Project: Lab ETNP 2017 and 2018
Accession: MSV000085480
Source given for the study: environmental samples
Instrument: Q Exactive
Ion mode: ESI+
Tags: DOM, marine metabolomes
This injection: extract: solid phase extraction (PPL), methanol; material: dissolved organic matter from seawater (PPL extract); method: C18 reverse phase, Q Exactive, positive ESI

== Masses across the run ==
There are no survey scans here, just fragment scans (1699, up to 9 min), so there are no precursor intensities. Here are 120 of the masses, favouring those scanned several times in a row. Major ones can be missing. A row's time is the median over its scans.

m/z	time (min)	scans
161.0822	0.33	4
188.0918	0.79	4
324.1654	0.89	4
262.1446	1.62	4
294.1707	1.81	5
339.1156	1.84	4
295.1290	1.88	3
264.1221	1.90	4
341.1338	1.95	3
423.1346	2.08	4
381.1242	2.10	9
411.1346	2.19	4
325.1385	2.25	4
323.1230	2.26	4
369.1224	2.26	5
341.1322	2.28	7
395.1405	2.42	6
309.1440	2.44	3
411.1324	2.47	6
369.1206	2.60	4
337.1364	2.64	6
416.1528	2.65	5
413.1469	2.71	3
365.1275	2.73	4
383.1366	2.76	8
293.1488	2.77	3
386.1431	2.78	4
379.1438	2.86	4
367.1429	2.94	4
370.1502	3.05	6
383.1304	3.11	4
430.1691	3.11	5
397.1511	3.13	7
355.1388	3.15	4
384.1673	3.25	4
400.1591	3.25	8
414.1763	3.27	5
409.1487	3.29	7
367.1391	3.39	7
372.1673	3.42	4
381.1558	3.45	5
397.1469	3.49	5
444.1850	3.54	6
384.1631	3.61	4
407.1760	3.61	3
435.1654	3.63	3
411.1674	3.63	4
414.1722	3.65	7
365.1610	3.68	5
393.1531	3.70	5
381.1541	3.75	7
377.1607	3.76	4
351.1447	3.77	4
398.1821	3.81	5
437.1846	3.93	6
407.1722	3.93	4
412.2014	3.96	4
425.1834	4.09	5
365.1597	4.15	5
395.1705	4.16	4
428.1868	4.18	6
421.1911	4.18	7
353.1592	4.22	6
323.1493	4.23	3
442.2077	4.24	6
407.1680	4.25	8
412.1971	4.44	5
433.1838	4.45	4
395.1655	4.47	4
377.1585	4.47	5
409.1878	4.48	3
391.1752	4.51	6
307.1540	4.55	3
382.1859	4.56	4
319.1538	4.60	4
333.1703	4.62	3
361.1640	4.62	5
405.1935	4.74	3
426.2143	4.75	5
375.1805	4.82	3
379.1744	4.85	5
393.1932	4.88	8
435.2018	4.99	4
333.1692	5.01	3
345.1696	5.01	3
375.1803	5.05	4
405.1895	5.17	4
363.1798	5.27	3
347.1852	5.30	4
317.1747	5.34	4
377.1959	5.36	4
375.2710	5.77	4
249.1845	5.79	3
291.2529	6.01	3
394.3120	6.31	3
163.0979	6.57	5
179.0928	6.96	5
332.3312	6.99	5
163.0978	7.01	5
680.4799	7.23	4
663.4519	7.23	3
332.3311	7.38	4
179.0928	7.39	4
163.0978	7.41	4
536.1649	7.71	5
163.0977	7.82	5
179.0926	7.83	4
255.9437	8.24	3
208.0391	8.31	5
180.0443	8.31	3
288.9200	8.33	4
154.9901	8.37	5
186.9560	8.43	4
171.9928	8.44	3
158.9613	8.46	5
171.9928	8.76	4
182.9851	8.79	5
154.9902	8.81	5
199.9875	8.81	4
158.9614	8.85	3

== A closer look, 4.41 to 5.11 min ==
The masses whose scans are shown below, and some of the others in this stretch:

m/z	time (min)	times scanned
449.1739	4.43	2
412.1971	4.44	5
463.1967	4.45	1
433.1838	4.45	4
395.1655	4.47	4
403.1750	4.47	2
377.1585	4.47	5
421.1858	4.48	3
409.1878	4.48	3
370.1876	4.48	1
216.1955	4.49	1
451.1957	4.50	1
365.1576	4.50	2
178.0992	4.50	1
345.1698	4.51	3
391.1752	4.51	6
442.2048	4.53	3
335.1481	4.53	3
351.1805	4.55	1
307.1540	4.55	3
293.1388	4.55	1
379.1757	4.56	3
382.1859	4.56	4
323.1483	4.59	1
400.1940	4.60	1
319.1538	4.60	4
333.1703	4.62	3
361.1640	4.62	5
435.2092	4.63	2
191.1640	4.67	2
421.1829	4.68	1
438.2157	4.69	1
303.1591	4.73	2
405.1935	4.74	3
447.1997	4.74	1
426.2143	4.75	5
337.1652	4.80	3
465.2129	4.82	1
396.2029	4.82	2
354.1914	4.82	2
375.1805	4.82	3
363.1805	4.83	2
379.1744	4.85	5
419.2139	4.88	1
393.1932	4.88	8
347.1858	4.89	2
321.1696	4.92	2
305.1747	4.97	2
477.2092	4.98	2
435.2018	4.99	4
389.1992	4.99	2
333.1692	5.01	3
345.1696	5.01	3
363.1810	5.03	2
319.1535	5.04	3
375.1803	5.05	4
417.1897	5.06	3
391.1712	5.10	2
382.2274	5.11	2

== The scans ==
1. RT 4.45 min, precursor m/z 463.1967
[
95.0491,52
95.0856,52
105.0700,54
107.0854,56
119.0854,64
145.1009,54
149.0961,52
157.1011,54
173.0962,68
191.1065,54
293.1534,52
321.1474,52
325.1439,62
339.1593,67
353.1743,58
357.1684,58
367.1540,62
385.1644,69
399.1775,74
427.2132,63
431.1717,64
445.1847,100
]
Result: Composition C24H31O9+; not identified further.

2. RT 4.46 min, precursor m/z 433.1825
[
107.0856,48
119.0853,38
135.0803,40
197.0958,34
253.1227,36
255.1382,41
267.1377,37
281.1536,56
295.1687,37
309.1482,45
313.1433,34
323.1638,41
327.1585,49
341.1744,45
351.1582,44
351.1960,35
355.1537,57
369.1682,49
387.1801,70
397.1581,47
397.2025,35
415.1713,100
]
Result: Best ion formula, uncertain: C21H30NaO8+.

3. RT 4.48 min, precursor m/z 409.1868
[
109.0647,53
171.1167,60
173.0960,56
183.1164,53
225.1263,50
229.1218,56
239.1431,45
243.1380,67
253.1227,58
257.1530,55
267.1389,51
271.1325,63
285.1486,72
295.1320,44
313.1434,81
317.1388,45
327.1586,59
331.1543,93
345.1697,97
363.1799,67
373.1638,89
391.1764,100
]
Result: C21H29O8+; most likely C21H28O8 as [M+H]+. No structure assigned.

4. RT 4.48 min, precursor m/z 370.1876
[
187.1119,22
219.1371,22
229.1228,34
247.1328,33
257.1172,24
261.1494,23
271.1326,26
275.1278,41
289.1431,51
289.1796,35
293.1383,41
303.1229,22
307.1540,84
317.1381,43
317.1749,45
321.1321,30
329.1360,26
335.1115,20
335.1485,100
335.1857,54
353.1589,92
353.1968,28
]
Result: C18H28NO7+; most likely C18H24O7 as [M+NH4]+. No structure assigned.

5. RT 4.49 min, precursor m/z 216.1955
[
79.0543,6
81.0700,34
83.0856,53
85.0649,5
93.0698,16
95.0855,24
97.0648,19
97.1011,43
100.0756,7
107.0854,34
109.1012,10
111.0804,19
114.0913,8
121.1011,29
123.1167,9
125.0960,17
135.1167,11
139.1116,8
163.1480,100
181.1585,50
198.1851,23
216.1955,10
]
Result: Composition C12H26NO2+; not identified further.

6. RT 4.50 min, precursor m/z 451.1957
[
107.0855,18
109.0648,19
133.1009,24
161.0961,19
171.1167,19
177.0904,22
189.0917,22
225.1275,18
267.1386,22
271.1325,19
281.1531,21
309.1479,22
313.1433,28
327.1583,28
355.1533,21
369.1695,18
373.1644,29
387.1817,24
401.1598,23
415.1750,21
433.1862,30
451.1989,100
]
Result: Composition C23H31O9+; not identified further.

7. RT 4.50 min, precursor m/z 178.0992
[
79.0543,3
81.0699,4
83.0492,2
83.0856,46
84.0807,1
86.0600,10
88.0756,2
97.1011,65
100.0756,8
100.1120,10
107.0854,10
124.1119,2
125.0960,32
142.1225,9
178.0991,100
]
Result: Tentatively 8-chlorooctanamide, NC(=O)CCCCCCCCl (C8H16ClNO, [M+H]+).
Possible structures for C8H16ClNO [M+H]+ (probability):
8-chlorooctanamide, NC(=O)CCCCCCCCl, p=64%
something else, p=36%

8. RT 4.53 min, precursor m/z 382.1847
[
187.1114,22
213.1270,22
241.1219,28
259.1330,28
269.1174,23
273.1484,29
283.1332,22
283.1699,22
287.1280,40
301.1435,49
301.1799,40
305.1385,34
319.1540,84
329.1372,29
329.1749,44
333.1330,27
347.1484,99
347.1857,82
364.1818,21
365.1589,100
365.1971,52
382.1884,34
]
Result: C19H28NO7+; most likely C19H24O7 as [M+NH4]+. No structure assigned.

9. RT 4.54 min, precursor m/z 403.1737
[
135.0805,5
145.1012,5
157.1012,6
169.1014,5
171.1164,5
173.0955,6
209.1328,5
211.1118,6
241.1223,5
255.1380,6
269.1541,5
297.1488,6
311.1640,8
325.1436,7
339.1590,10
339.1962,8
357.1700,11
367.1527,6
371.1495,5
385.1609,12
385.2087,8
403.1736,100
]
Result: Best ion formula, uncertain: C22H27O7+. This scan alone may not settle the call.

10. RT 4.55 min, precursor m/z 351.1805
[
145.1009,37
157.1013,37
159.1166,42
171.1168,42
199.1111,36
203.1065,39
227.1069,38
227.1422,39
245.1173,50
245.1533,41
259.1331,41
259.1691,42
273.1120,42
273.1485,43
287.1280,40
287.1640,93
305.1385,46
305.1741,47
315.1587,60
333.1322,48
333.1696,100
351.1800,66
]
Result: C19H27O6+; most likely C19H26O6 as [M+H]+. No structure assigned.

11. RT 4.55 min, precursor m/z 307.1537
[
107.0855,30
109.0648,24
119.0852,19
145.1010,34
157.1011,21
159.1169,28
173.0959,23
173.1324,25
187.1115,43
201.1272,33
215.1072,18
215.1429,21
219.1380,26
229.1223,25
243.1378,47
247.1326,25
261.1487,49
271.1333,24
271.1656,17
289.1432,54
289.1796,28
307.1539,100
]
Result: Composition C17H23O5+; not identified further.

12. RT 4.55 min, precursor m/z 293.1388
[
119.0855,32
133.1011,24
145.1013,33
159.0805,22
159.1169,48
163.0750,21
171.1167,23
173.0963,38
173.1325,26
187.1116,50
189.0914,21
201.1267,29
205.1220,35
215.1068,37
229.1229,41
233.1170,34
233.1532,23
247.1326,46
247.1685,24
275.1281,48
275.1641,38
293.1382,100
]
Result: Composition C16H21O5+; not identified further.

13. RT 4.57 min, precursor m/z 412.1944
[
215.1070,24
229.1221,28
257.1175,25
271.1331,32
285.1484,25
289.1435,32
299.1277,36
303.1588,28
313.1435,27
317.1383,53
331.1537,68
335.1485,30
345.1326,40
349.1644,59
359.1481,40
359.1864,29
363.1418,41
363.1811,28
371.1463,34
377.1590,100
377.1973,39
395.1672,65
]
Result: C20H30NO8+; most likely C20H26O8 as [M+NH4]+. No structure assigned.

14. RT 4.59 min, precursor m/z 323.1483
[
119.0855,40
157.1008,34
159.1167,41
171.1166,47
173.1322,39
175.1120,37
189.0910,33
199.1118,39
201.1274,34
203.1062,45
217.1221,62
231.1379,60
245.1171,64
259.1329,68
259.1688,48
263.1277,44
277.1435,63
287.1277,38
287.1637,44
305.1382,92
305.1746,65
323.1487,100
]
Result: Composition C17H23O6+; not identified further.

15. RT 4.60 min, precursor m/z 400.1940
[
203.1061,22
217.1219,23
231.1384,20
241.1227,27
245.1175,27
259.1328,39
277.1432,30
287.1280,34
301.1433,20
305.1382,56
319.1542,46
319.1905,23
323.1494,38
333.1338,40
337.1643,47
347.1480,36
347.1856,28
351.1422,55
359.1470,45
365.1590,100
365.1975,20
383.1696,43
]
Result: C19H30NO8+; most likely C19H26O8 as [M+NH4]+. No structure assigned.

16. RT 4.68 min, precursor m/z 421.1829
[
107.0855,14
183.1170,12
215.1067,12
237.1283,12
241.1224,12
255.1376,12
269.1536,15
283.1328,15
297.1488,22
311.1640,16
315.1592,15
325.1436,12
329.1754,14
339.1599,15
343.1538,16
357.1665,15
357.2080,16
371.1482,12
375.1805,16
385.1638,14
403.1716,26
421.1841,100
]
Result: C22H29O8+; most likely C22H28O8 as [M+H]+. No structure assigned.
Possible structures for C22H28O8 [M+H]+ (probability):
CC1CC12C(=O)C1=C(C(=O)C2O)C2(C)CCCC(C)(CC(=O)O)C2C(O)C1OC=O, p=10%
something else, p=90%

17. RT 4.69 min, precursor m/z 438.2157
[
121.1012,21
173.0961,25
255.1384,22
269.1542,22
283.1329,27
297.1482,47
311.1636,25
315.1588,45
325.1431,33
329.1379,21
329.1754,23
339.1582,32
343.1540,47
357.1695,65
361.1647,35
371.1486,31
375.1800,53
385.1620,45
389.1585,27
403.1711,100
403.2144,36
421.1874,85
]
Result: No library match. No confident formula. Small ions: 121.1012 C9H13+.

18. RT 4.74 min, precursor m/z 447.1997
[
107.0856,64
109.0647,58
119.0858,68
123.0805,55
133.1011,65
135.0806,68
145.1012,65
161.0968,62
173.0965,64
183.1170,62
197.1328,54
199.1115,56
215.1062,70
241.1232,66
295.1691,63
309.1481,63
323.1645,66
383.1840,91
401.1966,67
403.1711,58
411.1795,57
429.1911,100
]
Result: Best ion formula, uncertain: C24H31O8+.

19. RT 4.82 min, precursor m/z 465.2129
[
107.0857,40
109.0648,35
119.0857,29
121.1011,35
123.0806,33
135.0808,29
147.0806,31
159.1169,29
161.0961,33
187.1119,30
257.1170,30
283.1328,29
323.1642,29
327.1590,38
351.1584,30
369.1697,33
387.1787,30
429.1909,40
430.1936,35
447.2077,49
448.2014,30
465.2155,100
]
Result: Best ion formula, uncertain: C24H33O9+.
Possible structures for C24H32O9 [M+H]+ (probability):
Renillafoulin A, CC(=O)OC1CCC(C)=CC2OC(=O)C(C)C2(O)C(OC(C)=O)C2C(C)(O)C(=O)C=CC12C, p=9%
CC(=O)OC1CC(C)=CC2OC(=O)C3(C)OC23C(O)C2C(C)C(O)C=CC2(C)C1OC(C)=O, p=4%
something else, p=87%

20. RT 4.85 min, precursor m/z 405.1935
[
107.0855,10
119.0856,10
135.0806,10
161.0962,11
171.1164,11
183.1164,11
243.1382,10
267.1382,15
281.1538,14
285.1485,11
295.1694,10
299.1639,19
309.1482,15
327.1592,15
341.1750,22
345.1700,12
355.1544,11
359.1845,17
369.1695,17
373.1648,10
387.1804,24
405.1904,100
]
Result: C22H29O7+; most likely C22H28O7 as [M+H]+. No structure assigned.

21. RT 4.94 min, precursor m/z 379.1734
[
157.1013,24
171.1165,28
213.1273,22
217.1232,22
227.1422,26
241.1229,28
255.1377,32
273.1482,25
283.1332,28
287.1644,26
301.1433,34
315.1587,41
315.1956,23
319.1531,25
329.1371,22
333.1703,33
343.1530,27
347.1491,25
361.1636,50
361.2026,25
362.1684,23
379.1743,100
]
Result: C20H27O7+; most likely C20H26O7 as [M+H]+. No structure assigned.

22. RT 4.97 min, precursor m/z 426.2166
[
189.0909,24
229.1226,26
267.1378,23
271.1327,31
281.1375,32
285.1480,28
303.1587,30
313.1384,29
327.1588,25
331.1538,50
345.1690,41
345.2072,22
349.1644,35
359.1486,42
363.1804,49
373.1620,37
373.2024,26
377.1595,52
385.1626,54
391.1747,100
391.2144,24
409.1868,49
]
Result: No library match. No confident formula.

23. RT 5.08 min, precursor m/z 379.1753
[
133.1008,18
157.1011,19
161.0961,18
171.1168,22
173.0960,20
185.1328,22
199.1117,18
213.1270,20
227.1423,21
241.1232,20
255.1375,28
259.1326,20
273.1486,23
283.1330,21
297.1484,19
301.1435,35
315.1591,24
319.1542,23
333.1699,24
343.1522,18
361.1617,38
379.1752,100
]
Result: C20H27O7+; most likely C20H26O7 as [M+H]+. No structure assigned.

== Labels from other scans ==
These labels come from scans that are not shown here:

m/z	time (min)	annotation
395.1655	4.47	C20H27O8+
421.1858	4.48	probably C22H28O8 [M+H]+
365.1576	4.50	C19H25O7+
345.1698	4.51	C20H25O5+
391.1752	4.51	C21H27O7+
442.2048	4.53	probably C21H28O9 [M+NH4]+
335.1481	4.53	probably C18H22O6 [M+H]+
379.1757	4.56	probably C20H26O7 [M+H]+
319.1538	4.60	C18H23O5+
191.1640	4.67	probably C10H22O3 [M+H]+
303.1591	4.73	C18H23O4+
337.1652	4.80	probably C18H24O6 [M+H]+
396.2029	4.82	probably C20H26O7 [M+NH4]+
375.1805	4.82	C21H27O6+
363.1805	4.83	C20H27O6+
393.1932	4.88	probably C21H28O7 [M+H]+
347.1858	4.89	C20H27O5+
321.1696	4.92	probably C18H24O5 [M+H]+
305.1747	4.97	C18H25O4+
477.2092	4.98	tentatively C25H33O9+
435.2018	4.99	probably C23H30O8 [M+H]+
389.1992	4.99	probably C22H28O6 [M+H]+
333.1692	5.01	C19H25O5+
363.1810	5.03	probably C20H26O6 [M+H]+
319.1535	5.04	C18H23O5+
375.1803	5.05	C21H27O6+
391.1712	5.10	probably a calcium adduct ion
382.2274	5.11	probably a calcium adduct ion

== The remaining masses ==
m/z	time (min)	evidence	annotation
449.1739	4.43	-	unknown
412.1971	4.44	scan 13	probably C20H26O8 [M+NH4]+
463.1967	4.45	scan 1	C24H31O9+
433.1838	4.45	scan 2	tentatively C21H30NaO8+
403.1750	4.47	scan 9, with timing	probably [M+H-H2O]+ of the molecule that gives 421.1858 (C22H28O8)
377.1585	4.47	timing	probably [M+H-H2O]+ of the molecule that gives 412.1971 (C20H26O8)
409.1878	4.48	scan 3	probably C21H28O8 [M+H]+
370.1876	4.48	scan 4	probably C18H24O7 [M+NH4]+
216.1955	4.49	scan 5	C12H26NO2+
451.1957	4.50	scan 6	C23H31O9+
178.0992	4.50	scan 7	tentatively 8-chlorooctanamide, C8H16ClNO [M+H]+
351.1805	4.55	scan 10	probably C19H26O6 [M+H]+
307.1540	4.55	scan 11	C17H23O5+
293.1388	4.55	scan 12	C16H21O5+
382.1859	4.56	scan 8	probably C19H24O7 [M+NH4]+
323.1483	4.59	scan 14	C17H23O6+
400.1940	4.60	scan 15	probably C19H26O8 [M+NH4]+
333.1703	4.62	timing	probably [M+H-H2O]+ of the molecule that gives 351.1805 (C19H26O6)
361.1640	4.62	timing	probably [M+H-H2O]+ of the molecule that gives 379.1757 (C20H26O7)
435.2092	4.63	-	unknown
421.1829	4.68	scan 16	probably C22H28O8 [M+H]+
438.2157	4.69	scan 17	unknown
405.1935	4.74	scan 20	probably C22H28O7 [M+H]+
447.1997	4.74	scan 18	tentatively C24H31O8+
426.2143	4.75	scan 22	unknown
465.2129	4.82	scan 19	tentatively C24H33O9+
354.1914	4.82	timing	probably [M+NH4]+ of the molecule that gives 337.1652 (C18H24O6)
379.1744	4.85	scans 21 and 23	probably C20H26O7 [M+H]+
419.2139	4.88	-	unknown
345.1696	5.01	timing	probably [M+H-H2O]+ of the molecule that gives 363.1810 (C20H26O6)
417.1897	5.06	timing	probably [M+H-H2O]+ of the molecule that gives 435.2018 (C23H30O8)

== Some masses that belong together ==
- At 4.44 min, 2 masses probably come from one molecule, C20H26O8: 412.1971 [M+NH4]+ and 377.1585 [M+H-H2O]+.
- At 4.48 min, 2 masses probably come from one molecule, C22H28O8: 421.1858 [M+H]+ and 403.1750 [M+H-H2O]+.
- At 4.55 min, 2 masses probably come from one molecule, C19H26O6: 351.1805 [M+H]+ and 333.1703 [M+H-H2O]+.
- At 4.56 min, 2 masses probably come from one molecule, C20H26O7: 379.1757 [M+H]+ and 361.1640 [M+H-H2O]+.
- At 4.80 min, 2 masses probably come from one molecule, C18H24O6: 337.1652 [M+H]+ and 354.1914 [M+NH4]+.
- At 4.99 min, 2 masses probably come from one molecule, C23H30O8: 435.2018 [M+H]+ and 417.1897 [M+H-H2O]+.
- At 5.03 min, 2 masses probably come from one molecule, C20H26O6: 363.1810 [M+H]+ and 345.1696 [M+H-H2O]+.